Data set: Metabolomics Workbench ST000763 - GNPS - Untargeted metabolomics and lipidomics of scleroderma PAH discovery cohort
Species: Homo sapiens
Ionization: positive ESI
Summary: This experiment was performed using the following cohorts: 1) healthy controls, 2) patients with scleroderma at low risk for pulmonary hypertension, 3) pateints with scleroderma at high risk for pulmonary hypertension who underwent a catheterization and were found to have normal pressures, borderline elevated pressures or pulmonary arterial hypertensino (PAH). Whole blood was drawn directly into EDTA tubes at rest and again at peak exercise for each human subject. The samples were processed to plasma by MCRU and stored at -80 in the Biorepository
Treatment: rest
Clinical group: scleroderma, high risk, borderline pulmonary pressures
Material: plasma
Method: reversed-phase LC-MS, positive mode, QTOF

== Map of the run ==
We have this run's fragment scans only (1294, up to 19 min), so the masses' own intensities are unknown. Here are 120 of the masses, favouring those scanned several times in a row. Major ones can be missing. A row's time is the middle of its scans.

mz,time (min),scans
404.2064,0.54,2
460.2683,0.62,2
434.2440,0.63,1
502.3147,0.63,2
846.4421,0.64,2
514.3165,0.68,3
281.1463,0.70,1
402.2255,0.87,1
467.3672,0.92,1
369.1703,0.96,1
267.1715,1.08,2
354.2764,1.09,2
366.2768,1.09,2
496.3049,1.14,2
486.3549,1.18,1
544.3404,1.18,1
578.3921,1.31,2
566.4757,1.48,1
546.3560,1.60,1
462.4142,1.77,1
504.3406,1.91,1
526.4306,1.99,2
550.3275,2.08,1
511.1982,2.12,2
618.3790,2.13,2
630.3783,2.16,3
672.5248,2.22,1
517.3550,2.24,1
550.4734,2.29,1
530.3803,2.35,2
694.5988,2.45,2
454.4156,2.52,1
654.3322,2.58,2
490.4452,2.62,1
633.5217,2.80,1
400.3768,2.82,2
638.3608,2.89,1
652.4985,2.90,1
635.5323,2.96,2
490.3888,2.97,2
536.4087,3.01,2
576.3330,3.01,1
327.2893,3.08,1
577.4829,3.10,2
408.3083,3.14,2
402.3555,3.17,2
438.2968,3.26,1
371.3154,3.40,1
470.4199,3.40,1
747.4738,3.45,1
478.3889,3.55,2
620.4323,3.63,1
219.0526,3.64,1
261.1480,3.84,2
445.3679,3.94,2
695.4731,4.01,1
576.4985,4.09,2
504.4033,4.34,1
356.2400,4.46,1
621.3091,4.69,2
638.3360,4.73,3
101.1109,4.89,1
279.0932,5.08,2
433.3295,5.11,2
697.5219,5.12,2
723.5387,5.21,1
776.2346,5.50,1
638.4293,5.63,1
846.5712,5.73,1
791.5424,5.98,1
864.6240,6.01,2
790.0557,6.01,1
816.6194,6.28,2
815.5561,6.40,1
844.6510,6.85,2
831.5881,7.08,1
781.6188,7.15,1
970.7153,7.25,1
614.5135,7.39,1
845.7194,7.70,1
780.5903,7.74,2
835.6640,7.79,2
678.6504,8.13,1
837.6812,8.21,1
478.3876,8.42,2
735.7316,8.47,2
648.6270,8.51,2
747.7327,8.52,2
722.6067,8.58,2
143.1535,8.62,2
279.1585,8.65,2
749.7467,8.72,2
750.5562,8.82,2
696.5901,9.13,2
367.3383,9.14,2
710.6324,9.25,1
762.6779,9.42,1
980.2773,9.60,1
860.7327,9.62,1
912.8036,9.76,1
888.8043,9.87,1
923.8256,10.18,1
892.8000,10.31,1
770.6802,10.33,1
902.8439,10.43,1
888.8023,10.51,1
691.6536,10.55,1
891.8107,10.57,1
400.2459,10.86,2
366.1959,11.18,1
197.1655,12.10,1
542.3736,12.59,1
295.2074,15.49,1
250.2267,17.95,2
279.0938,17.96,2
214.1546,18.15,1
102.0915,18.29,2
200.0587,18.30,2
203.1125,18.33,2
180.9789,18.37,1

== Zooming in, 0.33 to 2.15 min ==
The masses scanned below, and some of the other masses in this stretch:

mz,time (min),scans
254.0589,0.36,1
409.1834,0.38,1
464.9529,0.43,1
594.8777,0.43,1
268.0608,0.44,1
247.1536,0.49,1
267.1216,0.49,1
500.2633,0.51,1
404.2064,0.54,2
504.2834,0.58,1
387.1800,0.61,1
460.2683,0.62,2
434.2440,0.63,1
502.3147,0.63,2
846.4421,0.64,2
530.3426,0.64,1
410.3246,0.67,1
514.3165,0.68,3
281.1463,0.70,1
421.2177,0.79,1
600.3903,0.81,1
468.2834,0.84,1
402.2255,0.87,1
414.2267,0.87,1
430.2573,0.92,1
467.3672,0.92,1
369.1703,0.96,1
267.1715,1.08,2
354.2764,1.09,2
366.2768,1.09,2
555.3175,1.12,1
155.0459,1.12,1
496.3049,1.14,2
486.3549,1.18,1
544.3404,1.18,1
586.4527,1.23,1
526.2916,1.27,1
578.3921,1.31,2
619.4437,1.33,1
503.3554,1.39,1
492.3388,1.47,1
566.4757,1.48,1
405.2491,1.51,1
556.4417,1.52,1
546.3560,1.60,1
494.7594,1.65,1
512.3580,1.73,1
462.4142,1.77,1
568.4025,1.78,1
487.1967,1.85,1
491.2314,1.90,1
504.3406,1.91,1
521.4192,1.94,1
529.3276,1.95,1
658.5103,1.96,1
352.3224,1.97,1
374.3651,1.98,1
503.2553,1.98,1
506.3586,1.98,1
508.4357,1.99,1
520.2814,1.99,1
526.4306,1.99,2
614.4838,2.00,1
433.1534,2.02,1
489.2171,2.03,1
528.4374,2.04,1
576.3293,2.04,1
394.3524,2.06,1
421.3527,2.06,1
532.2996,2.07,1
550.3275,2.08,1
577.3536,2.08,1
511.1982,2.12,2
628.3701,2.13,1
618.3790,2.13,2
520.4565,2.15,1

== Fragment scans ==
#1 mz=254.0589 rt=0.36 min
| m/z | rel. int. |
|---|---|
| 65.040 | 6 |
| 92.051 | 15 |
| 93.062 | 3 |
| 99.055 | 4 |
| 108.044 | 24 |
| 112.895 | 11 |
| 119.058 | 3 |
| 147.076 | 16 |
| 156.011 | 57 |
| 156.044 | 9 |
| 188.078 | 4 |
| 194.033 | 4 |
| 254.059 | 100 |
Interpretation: C10H12N3O3S+; most likely C10H11N3O3S as [M+H]+. No structure assigned.
Fragment ions: 254.059 = precursor | 156.011 = C6H6NO2S+ (C4H6N2O lost) | 108.044 = C6H6NO+ | 99.055 = C4H7N2O+

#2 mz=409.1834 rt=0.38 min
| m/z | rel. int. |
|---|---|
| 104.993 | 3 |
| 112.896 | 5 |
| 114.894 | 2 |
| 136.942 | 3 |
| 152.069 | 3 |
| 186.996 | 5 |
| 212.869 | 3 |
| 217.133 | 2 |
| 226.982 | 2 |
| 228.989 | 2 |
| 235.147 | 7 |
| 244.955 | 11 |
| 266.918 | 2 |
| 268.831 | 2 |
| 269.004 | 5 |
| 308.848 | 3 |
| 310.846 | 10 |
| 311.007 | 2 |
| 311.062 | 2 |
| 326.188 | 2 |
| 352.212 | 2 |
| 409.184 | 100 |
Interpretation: Ion formula probably C16H34KO9+. Another ion of the same compound would help confirm this.

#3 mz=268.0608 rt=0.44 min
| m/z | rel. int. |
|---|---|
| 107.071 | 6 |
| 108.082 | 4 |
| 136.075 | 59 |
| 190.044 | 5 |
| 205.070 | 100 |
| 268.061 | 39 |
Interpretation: C10H12F3NO2S, [M+H]+: Cc1c(OCC(F)(F)F)ccnc1CS(C)=O or an isomer (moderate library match).
Fragment ions: 268.061 = precursor | 205.070 = C9H10F3NO+• | 136.075 = C8H10NO+

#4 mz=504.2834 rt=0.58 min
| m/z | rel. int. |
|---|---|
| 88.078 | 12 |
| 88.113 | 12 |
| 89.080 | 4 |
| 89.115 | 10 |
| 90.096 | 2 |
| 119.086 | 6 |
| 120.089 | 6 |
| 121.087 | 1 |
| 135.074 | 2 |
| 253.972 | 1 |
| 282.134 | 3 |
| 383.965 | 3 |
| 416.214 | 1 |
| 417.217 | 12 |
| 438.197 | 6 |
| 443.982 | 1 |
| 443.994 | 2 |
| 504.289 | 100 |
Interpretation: Low-mass fragments fit 119.086 C9H11+, 88.113 C5H14N+.

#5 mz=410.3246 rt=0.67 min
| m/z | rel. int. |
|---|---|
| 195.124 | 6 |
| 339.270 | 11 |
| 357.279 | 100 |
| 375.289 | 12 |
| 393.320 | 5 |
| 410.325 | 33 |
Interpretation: Tentative: Deoxycholic acid (C24H40O4, [M+NH4]+), CC(CCC(=O)O)C1CCC2C3CCC4CC(O)CCC4(C)C3CC(O)C12C, or a close isomer. Alternative with the same formula: ChenoDeoxyCholic acid (CC(CCC(=O)O)C1CCC2C3C(O)CC4CC(O)CCC4(C)C3CCC12C). Class: Lipids and lipid-like molecules > Steroids and steroid derivatives.
Fragment ions: 410.325 = precursor | 375.289 = C24H39O3+ (H2O + NH3 lost) | 357.279 = C24H37O2+ (2 H2O + NH3 lost) | 339.270 = C24H35O+

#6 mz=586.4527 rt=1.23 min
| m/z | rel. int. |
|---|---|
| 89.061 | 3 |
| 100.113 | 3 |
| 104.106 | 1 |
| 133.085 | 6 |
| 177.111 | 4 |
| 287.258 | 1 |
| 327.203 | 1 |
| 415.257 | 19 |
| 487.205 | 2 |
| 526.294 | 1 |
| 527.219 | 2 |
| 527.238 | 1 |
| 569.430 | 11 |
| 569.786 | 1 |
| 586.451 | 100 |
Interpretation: C29H64NO10+; most likely C29H60O10 as [M+NH4]+. No structure assigned. Likely class: Organooxygen compounds.
Structure candidates for C29H60O10 [M+NH4]+, most likely first: CCCCCCCCCCCOCCOCCOCCOCCOCCOCCOCCOCCOCCO 0.24 | CCCCCCCCCC(C)OCCOCCOCCOCCOCCOCCOCCOCCOCCO (in silico) 0.05 | none of these 0.71
Fragment ions: 586.451 = precursor | 569.430 = C29H61O10+ (NH3 lost) | 415.257 = C18H39O10+ | 327.203 = C14H31O8+ | 287.258 = C17H35O3+ | 133.085 = C6H13O3+ | 89.061 = C4H9O2+

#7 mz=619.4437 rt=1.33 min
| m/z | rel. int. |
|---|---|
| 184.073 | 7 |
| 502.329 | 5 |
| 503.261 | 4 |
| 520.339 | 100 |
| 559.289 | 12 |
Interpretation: Formula candidates: C32H64N2O7P+ 0.09.

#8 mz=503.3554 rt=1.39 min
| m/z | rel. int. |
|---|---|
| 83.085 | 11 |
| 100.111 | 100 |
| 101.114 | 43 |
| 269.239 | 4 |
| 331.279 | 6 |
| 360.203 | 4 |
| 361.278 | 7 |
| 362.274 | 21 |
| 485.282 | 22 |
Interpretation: Ion formula C25H52NaO8+; adduct and structure open. Another ion of the same compound would help confirm this.

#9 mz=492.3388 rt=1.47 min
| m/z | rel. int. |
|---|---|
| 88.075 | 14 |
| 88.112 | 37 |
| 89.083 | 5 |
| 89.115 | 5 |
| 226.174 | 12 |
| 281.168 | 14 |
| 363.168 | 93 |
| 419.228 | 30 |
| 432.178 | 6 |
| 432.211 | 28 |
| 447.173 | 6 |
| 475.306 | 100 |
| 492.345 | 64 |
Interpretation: Low-mass fragments fit 88.112 C5H14N+, 88.075 C4H10NO+.

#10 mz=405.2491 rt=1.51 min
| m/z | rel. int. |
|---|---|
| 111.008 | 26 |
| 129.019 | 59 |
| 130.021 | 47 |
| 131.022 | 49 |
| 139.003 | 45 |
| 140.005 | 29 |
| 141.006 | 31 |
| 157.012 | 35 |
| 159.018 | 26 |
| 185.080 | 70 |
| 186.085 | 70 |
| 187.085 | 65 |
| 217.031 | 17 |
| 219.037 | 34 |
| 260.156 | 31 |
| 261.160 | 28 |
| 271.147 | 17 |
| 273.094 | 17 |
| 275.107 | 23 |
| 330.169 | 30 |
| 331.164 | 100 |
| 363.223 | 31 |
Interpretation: Low-mass fragments fit 129.019 C5H5O4+, 111.008 C5H3O3+.

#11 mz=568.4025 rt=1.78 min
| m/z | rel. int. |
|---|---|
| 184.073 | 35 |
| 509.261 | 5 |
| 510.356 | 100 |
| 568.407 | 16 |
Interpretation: Formula candidates: C35H54NO5+ 0.09.

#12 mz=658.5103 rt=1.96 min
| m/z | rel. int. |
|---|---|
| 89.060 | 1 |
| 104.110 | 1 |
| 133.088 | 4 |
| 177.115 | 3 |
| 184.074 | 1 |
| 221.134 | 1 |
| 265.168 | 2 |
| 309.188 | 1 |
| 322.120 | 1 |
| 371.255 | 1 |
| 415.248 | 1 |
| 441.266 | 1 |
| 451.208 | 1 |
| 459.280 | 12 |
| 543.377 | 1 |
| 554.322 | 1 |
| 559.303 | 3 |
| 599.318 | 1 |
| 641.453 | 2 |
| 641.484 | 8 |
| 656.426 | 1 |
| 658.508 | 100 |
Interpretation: Ion formula probably C33H72NO11+.
Fragment ions: 658.508 = precursor | 641.484 = C33H69O11+ (NH3 lost) | 543.377 = C26H55O11+ | 459.280 = C20H43O11+ | 265.168 = C15H23NO3+• | 177.115 = C11H15NO+• | 89.060 = C4H9O2+

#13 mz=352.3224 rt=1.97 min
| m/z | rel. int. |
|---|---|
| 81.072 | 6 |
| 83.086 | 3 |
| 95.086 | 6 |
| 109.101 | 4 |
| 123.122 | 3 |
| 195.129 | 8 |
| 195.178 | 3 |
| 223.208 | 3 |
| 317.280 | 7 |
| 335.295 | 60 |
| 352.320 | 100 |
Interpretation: Ion formula C22H42NO2+; adduct and structure open. This scan alone may not settle the call.
Fragment ions: 352.320 = precursor | 335.295 = C22H39O2+ (NH3 lost) | 109.101 = C8H13+ | 95.086 = C7H11+ | 83.086 = C6H11+

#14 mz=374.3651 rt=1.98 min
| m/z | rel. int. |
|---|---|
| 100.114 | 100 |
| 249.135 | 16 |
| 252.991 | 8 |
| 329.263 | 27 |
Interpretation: Ion formula probably C22H48NO3+. This scan alone may not settle the call.

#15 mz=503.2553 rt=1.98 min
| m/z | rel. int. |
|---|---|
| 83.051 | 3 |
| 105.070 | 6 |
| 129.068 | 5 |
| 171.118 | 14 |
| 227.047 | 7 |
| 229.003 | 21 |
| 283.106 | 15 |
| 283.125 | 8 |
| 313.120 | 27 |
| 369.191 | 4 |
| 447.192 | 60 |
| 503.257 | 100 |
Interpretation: Mass differences fit C4H8 to 447.192. Low-mass fragments fit 171.118 C13H15+, 105.070 C8H9+.

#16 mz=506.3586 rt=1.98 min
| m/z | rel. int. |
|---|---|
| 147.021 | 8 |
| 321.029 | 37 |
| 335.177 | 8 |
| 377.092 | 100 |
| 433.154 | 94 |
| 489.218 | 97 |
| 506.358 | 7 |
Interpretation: Ion formula probably C26H53NO6P+. Much of the strong signal is not assigned to this ion.

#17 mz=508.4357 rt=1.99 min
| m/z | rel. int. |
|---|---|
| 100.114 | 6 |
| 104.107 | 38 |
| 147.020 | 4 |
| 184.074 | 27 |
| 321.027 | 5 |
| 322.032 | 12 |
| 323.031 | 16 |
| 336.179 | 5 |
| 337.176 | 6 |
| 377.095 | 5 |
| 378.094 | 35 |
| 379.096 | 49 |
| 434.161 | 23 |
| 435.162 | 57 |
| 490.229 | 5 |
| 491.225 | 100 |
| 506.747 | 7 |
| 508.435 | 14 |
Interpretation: Ion formula probably C31H58NO4+. The call may need more than this one scan.

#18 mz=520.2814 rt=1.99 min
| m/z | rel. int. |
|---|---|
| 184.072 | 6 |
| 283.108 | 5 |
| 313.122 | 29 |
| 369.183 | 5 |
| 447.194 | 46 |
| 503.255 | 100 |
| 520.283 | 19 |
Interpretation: Mass differences fit NH3 to 503.255. Formula candidates: C30H38N3O5+ 0.46; C27H42N3O5S+ 0.15.

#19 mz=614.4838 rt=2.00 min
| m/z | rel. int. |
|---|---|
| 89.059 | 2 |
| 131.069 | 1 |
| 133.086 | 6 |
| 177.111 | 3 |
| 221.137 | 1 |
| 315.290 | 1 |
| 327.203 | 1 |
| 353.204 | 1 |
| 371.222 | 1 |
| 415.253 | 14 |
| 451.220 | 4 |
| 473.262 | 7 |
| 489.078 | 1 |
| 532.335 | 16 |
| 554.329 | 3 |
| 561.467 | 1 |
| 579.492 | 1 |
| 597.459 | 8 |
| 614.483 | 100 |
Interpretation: C31H68NO10+; most likely C31H64O10 as [M+NH4]+. No structure assigned.
Structure candidates for C31H64O10 [M+NH4]+, most likely first: CCCCCCCCCCCCCOCCOCCOCCOCCOCCOCCOCCOCCOCCO 0.17 | CC(C)CCCCCCCCCCOCCOCCOCCOCCOCCOCCOCCOCCOCCO 0.07 | CCCCCCCCCCCC(C)OCCOCCOCCOCCOCCOCCOCCOCCOCCO (in silico) 0.06 | none of these 0.70
Fragment ions: 614.483 = precursor | 597.459 = C31H65O10+ (NH3 lost) | 415.253 = C18H39O10+ | 327.203 = C14H31O8+ | 315.290 = C19H39O3+ | 221.137 = C10H21O5+ | 177.111 = C8H17O4+ | 133.086 = C6H13O3+ | 89.059 = C4H9O2+

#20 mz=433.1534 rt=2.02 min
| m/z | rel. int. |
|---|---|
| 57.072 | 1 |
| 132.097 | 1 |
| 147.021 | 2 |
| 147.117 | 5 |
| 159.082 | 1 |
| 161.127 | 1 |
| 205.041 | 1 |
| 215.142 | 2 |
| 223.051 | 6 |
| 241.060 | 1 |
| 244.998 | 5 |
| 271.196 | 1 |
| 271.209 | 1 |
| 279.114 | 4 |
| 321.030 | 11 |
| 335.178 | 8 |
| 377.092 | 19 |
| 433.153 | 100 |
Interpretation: Mass differences fit C4H8 to 377.092, H3PO4 to 335.178. Low-mass fragments fit 147.117 C11H15+.

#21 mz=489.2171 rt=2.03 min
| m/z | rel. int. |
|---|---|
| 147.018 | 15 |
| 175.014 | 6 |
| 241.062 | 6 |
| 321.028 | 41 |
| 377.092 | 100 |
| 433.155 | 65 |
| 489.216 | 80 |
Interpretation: Ion formula probably C23H39O7P2+. Another ion of the same compound would help confirm this.
Fragment ions: 489.216 = precursor | 433.155 = C19H31O7P2+ (C4H8 lost) | 377.092 = C15H23O7P2+ | 321.028 = C11H15O7P2+ | 241.062 = C11H14O4P+ | 175.014 = C6H8O4P+

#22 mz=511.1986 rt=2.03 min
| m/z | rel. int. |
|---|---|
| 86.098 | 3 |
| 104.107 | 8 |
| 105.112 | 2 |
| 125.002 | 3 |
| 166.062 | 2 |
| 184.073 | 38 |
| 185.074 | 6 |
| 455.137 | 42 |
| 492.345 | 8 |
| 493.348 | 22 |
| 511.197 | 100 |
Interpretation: Mass differences fit C4H8 to 455.137. Low-mass fragments fit 104.107 C5H14NO+. Possible markers: 104.107 (choline).

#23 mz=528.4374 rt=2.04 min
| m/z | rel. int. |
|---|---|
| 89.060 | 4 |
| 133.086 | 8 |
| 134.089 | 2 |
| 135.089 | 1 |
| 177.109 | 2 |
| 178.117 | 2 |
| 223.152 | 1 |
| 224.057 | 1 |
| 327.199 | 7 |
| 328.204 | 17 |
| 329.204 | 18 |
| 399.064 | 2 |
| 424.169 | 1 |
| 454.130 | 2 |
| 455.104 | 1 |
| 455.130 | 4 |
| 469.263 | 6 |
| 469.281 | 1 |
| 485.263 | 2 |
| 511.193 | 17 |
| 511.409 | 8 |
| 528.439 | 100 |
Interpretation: Ion formula probably C27H60NO8+. The selected precursor is its M+2 isotope peak.

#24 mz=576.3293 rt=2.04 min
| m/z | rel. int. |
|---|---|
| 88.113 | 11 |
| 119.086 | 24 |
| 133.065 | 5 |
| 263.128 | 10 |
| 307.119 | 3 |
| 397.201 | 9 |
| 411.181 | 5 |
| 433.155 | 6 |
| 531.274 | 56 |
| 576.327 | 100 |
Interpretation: Mass differences fit C2H7N to 531.274. Low-mass fragments fit 119.086 C9H11+, 88.113 C5H14N+. Formula candidates: C28H51NO9P+ 0.46.

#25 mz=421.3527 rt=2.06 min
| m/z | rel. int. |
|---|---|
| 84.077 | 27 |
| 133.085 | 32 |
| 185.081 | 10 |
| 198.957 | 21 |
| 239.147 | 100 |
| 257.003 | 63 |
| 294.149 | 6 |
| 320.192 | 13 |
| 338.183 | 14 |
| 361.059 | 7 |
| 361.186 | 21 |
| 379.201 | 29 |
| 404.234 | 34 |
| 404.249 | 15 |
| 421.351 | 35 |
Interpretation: Ion formula probably C23H49O6+. This scan alone may not settle the call.

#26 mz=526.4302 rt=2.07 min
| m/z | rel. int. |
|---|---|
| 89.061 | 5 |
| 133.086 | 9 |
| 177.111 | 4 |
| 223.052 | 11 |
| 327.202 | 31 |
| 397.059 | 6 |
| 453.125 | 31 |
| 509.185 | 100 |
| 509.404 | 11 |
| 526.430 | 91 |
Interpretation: C27H60NO8+; most likely C27H56O8 as [M+NH4]+. No structure assigned.

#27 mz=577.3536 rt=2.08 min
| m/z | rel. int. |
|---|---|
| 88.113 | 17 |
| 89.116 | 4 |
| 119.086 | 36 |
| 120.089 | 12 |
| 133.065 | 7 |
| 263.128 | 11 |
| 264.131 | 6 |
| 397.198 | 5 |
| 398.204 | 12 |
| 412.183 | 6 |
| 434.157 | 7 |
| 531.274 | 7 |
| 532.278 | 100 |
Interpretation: Low-mass fragments fit 119.086 C9H11+, 88.113 C5H14N+.

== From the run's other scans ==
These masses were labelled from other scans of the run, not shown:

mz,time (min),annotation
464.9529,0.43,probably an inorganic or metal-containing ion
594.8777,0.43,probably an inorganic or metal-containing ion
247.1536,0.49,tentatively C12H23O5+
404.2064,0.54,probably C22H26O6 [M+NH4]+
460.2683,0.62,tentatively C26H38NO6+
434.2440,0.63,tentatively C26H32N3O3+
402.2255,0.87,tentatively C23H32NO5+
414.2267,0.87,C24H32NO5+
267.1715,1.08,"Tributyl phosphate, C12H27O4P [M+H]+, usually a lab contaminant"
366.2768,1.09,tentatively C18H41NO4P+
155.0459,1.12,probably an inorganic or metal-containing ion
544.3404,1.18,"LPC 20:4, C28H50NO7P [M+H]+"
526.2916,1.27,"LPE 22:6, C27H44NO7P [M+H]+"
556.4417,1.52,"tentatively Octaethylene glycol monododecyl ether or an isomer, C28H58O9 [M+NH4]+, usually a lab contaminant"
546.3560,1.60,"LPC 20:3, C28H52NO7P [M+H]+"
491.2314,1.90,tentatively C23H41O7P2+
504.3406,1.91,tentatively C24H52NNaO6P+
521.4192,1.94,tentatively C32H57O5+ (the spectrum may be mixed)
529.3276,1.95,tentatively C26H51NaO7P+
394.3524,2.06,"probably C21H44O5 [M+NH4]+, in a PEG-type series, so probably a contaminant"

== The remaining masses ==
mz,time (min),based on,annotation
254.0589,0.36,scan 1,probably C10H11N3O3S [M+H]+
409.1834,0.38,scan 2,tentatively C16H34KO9+
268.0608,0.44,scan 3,"tentatively Cc1c(OCC(F)(F)F)ccnc1CS(C)=O or an isomer, C10H12F3NO2S [M+H]+"
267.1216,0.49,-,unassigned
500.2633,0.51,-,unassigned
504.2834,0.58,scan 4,unassigned
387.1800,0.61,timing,probably [M+H]+ of the molecule that gives 404.2064 (C22H26O6)
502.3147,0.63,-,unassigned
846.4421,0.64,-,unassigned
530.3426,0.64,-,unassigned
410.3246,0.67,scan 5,"tentatively Deoxycholic acid or an isomer, C24H40O4 [M+NH4]+"
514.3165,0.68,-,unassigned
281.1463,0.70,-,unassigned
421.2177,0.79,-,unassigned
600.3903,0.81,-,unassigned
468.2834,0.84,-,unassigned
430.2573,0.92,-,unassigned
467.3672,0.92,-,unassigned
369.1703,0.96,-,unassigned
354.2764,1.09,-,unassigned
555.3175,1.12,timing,"probably [2M+Na]+ of the molecule that gives 267.1715 (Tributyl phosphate), usually a lab contaminant"
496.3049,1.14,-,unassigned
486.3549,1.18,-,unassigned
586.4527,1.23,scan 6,probably C29H60O10 [M+NH4]+
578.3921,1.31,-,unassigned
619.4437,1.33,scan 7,unassigned
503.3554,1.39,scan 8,probably C25H52NaO8+
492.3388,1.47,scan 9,unassigned
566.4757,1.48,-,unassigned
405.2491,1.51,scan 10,unassigned
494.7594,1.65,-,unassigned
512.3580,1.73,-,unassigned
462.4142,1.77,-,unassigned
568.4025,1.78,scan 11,unassigned
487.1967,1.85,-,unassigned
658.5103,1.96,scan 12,"tentatively C33H72NO11+, in a PEG-type series, so probably a contaminant"
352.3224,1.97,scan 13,probably C22H42NO2+
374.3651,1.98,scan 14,tentatively C22H48NO3+
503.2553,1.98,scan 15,unassigned
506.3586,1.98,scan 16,tentatively C26H53NO6P+ (the spectrum may be mixed)
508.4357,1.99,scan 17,tentatively C31H58NO4+
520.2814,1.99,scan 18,unassigned
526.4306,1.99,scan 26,"probably C27H56O8 [M+NH4]+, in a PEG-type series, so probably a contaminant"
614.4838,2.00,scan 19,"probably C31H64O10 [M+NH4]+, in a PEG-type series, so probably a contaminant"
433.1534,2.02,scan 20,unassigned
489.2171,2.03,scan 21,tentatively C23H39O7P2+
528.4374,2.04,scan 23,perhaps an isotope peak of C27H60NO8+
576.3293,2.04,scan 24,unassigned
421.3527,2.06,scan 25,tentatively C23H49O6+
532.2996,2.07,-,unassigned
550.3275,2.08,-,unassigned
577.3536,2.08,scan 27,unassigned
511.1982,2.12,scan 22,unassigned
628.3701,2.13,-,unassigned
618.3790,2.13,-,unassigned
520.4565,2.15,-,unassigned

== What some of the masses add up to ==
- At 0.54 min, 2 masses probably come from one molecule, C22H26O6: 404.2064 [M+NH4]+ and 387.1800 [M+H]+.
- At 1.08 min, 2 masses probably come from one molecule, Tributyl phosphate (C12H27O4P), usually a lab contaminant: 267.1715 [M+H]+ and 555.3175 [2M+Na]+.